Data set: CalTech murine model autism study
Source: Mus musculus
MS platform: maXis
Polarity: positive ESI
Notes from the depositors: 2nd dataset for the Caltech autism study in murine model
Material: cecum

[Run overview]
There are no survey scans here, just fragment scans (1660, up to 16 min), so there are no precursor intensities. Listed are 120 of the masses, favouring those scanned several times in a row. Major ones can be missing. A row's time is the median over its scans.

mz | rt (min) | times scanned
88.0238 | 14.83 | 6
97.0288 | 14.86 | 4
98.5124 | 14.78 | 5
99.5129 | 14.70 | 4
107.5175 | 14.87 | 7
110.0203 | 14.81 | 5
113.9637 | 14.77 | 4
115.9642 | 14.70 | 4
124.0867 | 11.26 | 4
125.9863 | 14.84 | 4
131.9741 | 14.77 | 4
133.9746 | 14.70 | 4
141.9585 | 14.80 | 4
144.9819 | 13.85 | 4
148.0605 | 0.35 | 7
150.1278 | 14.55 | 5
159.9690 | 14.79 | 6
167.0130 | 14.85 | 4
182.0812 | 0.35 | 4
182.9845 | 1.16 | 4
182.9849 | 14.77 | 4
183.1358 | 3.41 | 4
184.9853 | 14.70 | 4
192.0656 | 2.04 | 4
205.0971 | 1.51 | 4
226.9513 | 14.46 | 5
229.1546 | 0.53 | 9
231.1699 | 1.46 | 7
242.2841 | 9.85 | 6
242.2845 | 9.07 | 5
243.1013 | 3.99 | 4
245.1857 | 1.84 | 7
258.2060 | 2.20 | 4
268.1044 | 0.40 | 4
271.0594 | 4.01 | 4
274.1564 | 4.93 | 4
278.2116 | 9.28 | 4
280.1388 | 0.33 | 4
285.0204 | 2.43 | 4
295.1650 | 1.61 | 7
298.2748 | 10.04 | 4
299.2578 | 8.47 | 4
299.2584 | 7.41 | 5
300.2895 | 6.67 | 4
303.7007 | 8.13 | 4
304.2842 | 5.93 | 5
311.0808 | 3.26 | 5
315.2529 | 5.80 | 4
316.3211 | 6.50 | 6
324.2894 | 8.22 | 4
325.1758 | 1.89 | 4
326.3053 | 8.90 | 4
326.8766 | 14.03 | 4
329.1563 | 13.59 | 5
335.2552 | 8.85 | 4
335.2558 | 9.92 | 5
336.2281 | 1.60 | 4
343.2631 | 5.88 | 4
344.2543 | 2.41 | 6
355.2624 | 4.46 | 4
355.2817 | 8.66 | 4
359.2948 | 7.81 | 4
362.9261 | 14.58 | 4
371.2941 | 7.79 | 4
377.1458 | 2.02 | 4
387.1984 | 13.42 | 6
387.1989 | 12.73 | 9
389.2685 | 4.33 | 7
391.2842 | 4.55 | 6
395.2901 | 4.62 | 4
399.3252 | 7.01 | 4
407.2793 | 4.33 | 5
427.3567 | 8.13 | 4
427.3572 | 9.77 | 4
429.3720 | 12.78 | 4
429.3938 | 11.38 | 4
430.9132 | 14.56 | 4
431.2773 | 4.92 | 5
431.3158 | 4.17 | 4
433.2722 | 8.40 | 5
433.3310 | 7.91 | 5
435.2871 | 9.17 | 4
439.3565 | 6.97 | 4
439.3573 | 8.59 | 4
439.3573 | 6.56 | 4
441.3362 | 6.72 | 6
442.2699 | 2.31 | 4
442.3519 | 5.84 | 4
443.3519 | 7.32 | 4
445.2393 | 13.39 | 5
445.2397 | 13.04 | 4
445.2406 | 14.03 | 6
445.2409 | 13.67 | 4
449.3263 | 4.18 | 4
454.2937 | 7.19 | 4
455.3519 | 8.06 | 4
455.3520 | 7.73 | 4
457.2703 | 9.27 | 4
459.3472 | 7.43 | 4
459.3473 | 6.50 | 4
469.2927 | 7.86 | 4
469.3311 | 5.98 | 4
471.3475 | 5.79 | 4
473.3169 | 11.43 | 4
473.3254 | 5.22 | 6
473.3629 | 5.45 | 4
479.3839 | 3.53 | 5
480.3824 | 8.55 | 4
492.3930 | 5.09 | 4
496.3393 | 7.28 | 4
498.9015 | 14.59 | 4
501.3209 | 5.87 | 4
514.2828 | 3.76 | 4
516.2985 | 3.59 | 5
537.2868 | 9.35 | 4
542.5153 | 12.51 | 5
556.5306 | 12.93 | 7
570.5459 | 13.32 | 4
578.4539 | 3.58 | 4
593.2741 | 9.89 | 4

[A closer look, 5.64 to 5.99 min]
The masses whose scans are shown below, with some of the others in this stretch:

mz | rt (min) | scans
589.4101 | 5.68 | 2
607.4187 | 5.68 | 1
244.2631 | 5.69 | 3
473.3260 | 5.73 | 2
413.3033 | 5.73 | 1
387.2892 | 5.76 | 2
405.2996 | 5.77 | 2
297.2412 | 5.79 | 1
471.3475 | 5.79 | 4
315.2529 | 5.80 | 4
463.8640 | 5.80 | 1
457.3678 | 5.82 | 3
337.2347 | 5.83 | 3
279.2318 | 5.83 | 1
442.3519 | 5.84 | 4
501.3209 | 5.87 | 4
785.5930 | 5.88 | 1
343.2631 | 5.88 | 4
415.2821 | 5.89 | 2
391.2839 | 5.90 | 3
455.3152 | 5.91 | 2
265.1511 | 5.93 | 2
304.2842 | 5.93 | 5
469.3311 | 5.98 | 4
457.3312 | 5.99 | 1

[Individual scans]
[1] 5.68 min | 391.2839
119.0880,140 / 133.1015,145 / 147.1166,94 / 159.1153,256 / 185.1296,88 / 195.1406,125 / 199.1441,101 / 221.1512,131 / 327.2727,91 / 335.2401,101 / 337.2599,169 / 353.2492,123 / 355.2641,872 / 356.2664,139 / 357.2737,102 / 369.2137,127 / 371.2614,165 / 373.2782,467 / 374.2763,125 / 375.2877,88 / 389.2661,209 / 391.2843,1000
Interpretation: The ion is C24H39O4+.

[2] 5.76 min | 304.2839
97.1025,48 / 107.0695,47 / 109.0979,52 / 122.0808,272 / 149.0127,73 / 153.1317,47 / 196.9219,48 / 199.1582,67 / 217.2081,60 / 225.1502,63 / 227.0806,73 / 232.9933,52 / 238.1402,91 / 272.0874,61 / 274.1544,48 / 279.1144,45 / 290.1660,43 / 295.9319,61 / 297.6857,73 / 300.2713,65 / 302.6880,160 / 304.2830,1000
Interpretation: Ion formula probably C17H38NO3+. This scan alone may not settle the call.

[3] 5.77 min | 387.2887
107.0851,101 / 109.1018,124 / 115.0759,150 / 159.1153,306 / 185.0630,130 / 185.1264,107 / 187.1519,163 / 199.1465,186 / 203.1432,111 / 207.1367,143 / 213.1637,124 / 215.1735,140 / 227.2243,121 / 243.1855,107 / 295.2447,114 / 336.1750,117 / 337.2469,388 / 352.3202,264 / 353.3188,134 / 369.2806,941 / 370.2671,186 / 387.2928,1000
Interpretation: Small ions: 115.0759 C6H11O2+, 109.1018 C8H13+, 107.0851 C8H11+. Formula: undetermined. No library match.

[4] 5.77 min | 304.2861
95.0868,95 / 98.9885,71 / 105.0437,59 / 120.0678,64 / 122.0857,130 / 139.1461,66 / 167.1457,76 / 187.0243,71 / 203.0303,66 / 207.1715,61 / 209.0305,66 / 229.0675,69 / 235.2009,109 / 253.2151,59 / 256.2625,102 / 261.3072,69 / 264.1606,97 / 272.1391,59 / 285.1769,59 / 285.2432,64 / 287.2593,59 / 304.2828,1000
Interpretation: The ion is C17H38NO3+. This scan alone may not settle the call.

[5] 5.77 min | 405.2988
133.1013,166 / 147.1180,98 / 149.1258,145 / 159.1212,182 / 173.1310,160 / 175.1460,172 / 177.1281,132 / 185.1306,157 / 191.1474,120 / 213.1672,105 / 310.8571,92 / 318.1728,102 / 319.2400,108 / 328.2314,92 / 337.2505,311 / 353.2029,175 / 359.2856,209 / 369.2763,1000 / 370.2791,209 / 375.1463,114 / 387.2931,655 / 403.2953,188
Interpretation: The ion is C25H41O4+.

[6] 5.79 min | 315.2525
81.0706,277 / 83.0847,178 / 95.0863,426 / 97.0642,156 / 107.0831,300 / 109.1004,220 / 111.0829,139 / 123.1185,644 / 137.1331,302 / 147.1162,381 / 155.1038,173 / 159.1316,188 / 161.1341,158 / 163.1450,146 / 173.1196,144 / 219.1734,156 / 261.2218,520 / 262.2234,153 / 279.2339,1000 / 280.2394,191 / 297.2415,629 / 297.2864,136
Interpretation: The ion is C18H35O4+.

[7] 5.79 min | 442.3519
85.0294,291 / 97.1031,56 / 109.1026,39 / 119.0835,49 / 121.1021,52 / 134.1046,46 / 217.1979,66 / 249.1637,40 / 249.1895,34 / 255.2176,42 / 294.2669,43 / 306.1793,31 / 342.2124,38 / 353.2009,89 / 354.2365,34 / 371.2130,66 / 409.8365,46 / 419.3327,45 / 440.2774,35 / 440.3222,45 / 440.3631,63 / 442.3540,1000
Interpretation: Ion formula probably C25H48NO5+.

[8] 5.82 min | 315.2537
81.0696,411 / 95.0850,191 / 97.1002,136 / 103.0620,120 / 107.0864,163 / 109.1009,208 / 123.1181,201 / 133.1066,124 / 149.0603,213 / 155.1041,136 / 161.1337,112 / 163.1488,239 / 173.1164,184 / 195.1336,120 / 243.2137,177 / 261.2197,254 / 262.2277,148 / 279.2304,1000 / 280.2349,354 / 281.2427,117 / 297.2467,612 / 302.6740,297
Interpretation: The ion is C18H35O4+.

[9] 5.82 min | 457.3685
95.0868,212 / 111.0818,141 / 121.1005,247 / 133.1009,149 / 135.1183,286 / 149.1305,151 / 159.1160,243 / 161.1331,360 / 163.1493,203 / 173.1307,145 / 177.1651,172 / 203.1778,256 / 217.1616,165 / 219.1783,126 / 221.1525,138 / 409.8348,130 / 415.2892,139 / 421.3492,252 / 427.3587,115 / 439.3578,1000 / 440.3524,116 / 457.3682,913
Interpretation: C30H49O3+; most likely C30H48O3 as [M+H]+. No structure assigned. (p = 0.72).
Annotated peaks: 121.1005 = C9H13+; 133.1009 = C10H13+; 159.1160 = C12H15+; 161.1331 = C12H17+; 173.1307 = C13H17+; 203.1778 = C15H23+; 221.1525 = C14H21O2+; 421.3492 = C30H45O+ (2 H2O lost); 427.3587 = C29H47O2+ (CH2O lost); 439.3578 = C30H47O2+ (H2O lost); 457.3682 = C30H49O3+ precursor

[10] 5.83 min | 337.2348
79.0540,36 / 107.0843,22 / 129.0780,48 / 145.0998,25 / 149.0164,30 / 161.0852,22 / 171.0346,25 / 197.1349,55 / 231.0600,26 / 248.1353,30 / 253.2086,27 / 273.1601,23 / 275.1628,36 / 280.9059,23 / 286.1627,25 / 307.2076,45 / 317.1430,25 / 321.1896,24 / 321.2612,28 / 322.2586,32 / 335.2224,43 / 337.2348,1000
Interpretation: The ion is C18H34NaO4+. This ion alone may not settle the call.

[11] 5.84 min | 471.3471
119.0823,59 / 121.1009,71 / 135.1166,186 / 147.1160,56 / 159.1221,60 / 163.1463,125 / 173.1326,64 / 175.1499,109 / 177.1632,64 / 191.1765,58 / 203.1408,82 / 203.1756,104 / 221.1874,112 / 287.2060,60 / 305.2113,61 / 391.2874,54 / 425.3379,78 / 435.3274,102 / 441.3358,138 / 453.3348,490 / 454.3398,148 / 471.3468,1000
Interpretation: C30H47O4+; most likely C30H46O4 as [M+H]+. No structure assigned. (p = 0.85).
Structure candidates for C30H46O4 [M+H]+, most likely first: enoxolone, CC1(C(=O)O)CCC2(C)CCC3(C)C(=CC(=O)C4C5(C)CCC(O)C(C)(C)C5CCC43C)C2C1 (0.44); CC1(C=O)CCC23COC4(CCC5C6(C)CCC(O)C(C)(C)C6CCC5(C)C4(C)CC2=O)C3C1 (0.04); none of these (0.52)
Annotated peaks: 121.1009 = C9H13+; 135.1166 = C10H15+; 147.1160 = C11H15+; 173.1326 = C13H17+; 177.1632 = C13H21+; 305.2113 = C19H29O3+; 425.3379 = C29H45O2+ (CH2O2 lost); 435.3274 = C30H43O2+ (2 H2O lost); 441.3358 = C29H45O3+ (CH2O lost); 453.3348 = C30H45O3+ (H2O lost); 471.3468 = C30H47O4+ precursor

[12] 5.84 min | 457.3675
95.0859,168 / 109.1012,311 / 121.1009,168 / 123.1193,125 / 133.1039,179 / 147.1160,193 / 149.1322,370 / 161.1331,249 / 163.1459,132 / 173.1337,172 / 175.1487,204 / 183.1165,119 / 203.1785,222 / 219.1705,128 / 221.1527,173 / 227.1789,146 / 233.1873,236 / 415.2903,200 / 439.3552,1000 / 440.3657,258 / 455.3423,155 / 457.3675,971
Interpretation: The ion is C30H49O3+. (p = 0.99).
Annotated peaks: 95.0859 = C7H11+; 109.1012 = C8H13+; 121.1009 = C9H13+; 147.1160 = C11H15+; 149.1322 = C11H17+; 161.1331 = C12H17+; 175.1487 = C13H19+; 183.1165 = C14H15+; 203.1785 = C15H23+; 221.1527 = C14H21O2+; 227.1789 = C17H23+; 439.3552 = C30H47O2+ (H2O lost); 457.3675 = C30H49O3+ precursor

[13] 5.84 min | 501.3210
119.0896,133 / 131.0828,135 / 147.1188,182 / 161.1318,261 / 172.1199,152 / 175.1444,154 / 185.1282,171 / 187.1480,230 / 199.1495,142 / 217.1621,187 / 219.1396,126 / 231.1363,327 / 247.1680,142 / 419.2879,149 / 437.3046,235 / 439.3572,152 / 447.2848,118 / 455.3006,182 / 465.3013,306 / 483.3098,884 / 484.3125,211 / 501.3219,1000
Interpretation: The ion is C30H45O6+.

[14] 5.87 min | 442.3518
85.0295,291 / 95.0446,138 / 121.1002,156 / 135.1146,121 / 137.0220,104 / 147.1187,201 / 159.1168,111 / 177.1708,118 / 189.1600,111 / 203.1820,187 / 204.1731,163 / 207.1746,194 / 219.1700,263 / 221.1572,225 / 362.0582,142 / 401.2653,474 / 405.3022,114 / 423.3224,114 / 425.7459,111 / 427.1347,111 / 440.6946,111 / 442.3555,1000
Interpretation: Ion formula probably C25H48NO5+. This scan alone may not settle the call. Some main peaks are unassigned, so the spectrum may be mixed.

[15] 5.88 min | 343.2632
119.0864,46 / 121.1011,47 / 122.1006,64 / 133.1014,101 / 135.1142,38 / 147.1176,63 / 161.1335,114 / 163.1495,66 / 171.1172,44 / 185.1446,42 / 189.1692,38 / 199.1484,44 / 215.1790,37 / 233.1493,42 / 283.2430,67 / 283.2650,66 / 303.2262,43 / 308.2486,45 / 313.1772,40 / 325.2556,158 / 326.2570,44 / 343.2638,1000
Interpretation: The ion is C23H35O2+.

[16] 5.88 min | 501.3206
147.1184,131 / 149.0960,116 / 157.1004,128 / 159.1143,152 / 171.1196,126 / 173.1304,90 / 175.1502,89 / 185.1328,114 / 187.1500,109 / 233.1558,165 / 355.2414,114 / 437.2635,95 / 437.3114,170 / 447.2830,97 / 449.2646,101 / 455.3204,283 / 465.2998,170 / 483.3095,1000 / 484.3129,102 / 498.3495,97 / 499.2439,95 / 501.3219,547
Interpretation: The ion is C30H45O6+. (p = 0.97).
Annotated peaks: 149.0960 = C10H13O+; 157.1004 = C12H13+; 185.1328 = C14H17+; 355.2414 = C27H31+; 449.2646 = C29H37O4+; 465.2998 = C30H41O4+ (2 H2O lost); 483.3095 = C30H43O5+ (H2O lost); 501.3219 = C30H45O6+ precursor

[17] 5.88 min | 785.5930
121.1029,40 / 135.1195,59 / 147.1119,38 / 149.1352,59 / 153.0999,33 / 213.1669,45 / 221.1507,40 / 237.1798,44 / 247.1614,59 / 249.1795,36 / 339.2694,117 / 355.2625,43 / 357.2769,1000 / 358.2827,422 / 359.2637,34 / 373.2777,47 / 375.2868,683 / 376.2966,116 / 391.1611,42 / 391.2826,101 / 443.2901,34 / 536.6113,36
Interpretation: The ion is C48H81O8+. This scan alone may not settle the call. (p = 0.97).
Annotated peaks: 339.2694 = C24H35O+; 355.2625 = C24H35O2+; 357.2769 = C24H37O2+; 375.2868 = C24H39O3+; 391.2826 = C24H39O4+

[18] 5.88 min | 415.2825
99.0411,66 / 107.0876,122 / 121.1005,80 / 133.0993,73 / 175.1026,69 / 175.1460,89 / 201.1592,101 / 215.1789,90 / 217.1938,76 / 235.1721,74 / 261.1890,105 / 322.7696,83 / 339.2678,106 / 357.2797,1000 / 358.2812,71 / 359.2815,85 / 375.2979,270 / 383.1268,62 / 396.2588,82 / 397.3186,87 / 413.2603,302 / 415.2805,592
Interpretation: [M+Na]+ of C24H40O4; a weak lead is Deoxycholic acid, CC(CCC(=O)O)C1CCC2C3CCC4CC(O)CCC4(C)C3CC(O)C12C or something close to it. (p = 0.55). Class: Steroids and steroid derivatives.
Structure candidates for C24H40O4 [M+Na]+, most likely first: Deoxycholic acid, CC(CCC(=O)O)C1CCC2C3CCC4CC(O)CCC4(C)C3CC(O)C12C (0.10); ChenoDeoxyCholic acid, CC(CCC(=O)O)C1CCC2C3C(O)CC4CC(O)CCC4(C)C3CCC12C (0.03); none of these (0.87)
Annotated peaks: 99.0411 = C3H8NaO2+; 121.1005 = C9H13+; 215.1789 = C16H23+; 357.2797 = C24H37O2+; 415.2805 = C24H40NaO4+ precursor

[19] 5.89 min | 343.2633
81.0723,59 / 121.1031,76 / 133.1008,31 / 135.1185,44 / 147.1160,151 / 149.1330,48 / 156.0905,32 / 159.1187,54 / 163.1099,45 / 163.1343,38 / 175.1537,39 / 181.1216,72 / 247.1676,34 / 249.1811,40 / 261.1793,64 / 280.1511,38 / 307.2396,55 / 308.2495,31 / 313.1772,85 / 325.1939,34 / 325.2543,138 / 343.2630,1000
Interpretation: The ion is C23H35O2+.

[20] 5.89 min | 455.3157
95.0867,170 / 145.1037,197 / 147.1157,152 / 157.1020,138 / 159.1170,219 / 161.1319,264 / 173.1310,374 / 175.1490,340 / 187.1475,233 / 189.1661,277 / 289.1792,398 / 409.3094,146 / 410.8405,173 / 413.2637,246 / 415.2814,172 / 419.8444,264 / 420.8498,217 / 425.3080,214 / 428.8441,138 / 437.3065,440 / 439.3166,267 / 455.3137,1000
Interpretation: The ion is C29H43O4+.

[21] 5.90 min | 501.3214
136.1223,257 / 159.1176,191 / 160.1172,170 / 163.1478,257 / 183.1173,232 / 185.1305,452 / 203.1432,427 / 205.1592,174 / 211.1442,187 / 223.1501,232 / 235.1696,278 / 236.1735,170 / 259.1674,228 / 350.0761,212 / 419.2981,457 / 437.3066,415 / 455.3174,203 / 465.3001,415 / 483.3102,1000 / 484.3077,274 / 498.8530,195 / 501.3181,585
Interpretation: C30H45O6+; most likely C30H44O6 as [M+H]+. No structure assigned. (p = 0.71).
Structure candidates for C30H44O6 [M+H]+, most likely first: 3,19-Dihydroxy-6,23-dioxo-12-ursen-28-oic acid, CC1CCC2(C(=O)O)CCC3(C)C(=CCC4C5(C)CCC(O)C(C)(C=O)C5C(=O)CC43C)C2C1(C)O (0.15); none of these (0.85)
Annotated peaks: 159.1176 = C12H15+; 163.1478 = C12H19+; 183.1173 = C14H15+; 185.1305 = C14H17+; 203.1432 = C14H19O+; 205.1592 = C14H21O+; 235.1696 = C15H23O2+; 259.1674 = C17H23O2+; 437.3066 = C29H41O3+ (CH2O2 + H2O lost); 455.3174 = C29H43O4+ (CH2O2 lost); 465.3001 = C30H41O4+ (2 H2O lost); 483.3102 = C30H43O5+ (H2O lost); 501.3181 = C30H45O6+ precursor

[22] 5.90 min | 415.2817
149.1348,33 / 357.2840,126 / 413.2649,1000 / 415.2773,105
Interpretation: The ion is C24H40NaO4+.

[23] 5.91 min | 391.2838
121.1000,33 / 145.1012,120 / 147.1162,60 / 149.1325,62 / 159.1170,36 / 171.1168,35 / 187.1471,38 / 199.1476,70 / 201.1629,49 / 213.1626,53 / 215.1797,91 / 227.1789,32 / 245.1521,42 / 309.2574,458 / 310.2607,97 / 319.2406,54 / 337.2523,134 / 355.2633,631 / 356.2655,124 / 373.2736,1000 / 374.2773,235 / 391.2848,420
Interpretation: [M+H]+ of C24H38O4. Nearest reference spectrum 12-Ketolithocholic acid, CC(CCC(=O)O)C1CCC2C3CCC4CC(O)CCC4(C)C3CC(=O)C12C; the fit is partial, so an isomer is as likely. Belongs to Steroids and steroid derivatives.
Annotated peaks: 145.1012 = C11H13+; 149.1325 = C11H17+; 199.1476 = C15H19+; 201.1629 = C15H21+; 213.1626 = C16H21+; 215.1797 = C16H23+; 227.1789 = C17H23+; 245.1521 = C16H21O2+; 309.2574 = C23H33+; 319.2406 = C24H31+; 337.2523 = C24H33O+ (3 H2O lost); 355.2633 = C24H35O2+ (2 H2O lost); 373.2736 = C24H37O3+ (H2O lost); 391.2848 = C24H39O4+ precursor

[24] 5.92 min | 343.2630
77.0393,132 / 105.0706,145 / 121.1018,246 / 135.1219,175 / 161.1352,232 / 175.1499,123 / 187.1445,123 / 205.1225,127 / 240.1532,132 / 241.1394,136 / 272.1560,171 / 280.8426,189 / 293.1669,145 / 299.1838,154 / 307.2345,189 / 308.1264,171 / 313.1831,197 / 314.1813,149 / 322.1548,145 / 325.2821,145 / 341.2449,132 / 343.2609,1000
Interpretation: Ion formula probably C23H35O2+. Some main peaks are unassigned, so the spectrum may be mixed.

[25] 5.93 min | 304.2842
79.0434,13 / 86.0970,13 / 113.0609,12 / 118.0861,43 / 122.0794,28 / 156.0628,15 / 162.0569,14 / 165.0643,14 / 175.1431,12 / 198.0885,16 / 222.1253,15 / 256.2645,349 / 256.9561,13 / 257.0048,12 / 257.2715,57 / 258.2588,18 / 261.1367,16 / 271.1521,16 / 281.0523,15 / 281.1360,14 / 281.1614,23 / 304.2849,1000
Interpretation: Ion formula probably C17H38NO3+. (p = 0.80).
Annotated peaks: 118.0861 = C5H12NO2+; 256.2645 = C16H34NO+ (CH4O2 lost); 304.2849 = C17H38NO3+ precursor

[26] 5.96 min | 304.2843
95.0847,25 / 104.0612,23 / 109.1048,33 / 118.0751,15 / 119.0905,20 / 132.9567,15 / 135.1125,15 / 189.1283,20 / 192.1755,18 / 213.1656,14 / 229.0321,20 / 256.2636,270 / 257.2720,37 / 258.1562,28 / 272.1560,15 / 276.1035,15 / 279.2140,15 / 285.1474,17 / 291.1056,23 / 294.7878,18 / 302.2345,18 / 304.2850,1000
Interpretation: Ion formula probably C17H38NO3+. (p = 0.74).
Annotated peaks: 95.0847 = C7H11+; 256.2636 = C16H34NO+ (CH4O2 lost); 304.2850 = C17H38NO3+ precursor

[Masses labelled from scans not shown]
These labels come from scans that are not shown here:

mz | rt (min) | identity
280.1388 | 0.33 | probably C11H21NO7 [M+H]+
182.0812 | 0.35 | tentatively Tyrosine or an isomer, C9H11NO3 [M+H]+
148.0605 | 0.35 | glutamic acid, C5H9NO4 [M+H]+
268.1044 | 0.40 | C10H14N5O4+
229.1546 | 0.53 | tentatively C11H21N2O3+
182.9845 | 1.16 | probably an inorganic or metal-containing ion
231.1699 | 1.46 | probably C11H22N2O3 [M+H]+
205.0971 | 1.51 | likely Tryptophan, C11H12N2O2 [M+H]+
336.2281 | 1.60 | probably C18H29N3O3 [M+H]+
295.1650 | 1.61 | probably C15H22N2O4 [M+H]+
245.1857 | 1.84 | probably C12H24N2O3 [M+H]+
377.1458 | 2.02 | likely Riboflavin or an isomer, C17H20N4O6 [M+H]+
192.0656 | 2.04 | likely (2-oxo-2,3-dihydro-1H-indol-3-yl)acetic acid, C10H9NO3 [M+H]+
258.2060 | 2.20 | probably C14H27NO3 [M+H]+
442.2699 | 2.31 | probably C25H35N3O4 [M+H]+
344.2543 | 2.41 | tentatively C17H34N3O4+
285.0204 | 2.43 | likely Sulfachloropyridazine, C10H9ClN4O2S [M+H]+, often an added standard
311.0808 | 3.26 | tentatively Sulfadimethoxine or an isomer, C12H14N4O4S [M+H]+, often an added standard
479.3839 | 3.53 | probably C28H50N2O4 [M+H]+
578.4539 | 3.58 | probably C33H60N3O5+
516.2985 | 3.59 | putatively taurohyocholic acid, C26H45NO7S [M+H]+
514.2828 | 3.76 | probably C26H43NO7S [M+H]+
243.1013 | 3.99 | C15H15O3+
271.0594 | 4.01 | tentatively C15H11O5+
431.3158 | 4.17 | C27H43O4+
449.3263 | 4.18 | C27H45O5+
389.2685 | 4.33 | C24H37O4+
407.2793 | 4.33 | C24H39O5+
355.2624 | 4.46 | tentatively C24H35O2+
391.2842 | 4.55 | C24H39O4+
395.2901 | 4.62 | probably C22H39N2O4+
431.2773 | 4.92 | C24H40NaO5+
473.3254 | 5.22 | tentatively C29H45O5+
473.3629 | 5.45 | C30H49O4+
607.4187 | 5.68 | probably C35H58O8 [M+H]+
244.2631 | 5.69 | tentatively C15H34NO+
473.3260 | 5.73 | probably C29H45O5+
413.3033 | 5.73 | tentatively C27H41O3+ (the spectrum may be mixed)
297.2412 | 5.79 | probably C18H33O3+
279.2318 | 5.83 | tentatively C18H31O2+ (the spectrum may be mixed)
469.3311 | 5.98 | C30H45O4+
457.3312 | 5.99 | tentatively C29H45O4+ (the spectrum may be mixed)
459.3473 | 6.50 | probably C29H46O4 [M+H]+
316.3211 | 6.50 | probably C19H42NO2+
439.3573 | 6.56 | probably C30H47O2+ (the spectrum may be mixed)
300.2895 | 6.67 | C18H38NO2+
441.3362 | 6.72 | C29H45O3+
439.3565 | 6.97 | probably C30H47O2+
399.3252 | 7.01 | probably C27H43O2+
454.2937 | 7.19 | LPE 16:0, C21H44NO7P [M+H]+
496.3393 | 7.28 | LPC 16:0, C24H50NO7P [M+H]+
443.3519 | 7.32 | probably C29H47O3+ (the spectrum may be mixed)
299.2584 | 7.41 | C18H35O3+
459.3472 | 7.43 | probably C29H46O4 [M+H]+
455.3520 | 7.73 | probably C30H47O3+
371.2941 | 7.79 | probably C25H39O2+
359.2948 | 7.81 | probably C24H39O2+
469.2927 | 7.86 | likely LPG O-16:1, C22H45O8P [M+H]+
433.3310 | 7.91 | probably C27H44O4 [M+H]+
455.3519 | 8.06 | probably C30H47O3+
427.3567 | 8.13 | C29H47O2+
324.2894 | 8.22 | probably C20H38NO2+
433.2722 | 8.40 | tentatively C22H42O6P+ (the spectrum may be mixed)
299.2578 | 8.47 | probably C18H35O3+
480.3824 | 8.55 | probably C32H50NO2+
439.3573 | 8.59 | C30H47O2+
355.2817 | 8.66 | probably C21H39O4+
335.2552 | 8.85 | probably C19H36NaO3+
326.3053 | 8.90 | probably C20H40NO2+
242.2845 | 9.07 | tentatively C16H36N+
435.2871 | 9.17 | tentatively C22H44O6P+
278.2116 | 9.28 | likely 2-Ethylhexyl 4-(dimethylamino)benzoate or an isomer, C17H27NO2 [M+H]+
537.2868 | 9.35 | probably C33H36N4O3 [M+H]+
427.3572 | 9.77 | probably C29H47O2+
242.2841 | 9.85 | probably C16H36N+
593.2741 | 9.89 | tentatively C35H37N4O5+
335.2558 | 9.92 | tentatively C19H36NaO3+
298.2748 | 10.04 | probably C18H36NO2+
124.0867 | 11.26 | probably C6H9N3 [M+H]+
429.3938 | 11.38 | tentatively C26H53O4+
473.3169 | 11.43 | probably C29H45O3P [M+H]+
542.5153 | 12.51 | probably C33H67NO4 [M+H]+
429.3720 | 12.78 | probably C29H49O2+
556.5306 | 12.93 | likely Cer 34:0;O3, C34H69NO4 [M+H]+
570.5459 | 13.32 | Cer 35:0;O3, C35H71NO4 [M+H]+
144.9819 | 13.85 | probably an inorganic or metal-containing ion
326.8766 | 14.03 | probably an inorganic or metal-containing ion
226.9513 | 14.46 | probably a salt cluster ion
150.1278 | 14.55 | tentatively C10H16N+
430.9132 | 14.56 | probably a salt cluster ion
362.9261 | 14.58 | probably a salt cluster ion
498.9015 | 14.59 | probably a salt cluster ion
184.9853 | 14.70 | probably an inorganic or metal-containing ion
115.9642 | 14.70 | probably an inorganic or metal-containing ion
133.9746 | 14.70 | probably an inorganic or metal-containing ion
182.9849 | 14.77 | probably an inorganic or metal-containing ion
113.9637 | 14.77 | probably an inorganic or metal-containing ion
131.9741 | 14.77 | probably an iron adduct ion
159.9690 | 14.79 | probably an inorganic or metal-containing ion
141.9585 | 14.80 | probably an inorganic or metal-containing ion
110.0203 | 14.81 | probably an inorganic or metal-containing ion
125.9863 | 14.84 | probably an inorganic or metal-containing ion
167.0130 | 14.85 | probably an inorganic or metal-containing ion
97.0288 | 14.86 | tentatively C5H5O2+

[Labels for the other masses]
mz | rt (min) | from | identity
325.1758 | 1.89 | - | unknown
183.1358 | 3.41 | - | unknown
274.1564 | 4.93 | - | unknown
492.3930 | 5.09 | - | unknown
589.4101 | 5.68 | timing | probably [M+H-H2O]+ of the molecule that gives 607.4187 (C35H58O8)
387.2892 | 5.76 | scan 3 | unknown
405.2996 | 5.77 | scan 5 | probably C25H41O4+
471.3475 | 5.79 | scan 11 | probably C30H46O4 [M+H]+
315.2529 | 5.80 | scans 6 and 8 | probably C18H35O4+
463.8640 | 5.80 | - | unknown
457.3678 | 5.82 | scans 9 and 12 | probably C30H48O3 [M+H]+
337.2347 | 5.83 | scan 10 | probably C18H34NaO4+
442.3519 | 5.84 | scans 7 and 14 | tentatively C25H48NO5+
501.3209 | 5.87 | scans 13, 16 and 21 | probably C30H44O6 [M+H]+
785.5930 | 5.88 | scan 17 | probably C48H81O8+
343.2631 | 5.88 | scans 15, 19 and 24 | probably C23H35O2+
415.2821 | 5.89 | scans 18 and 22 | tentatively Deoxycholic acid or an isomer, C24H40O4 [M+Na]+
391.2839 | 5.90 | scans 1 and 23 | tentatively 12-Ketolithocholic acid or an isomer, C24H38O4 [M+H]+
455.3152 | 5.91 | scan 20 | probably C29H43O4+
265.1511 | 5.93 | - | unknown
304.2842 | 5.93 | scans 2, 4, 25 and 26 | tentatively C17H38NO3+
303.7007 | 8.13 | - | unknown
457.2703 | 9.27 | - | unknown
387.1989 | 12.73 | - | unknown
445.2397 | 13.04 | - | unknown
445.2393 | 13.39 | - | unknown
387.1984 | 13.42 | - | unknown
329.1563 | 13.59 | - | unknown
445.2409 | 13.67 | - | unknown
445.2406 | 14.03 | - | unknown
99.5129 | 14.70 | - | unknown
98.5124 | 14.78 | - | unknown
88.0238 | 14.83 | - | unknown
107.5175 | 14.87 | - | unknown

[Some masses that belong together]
- At 5.68 min, 2 masses probably come from one molecule, C35H58O8: 607.4187 [M+H]+ and 589.4101 [M+H-H2O]+.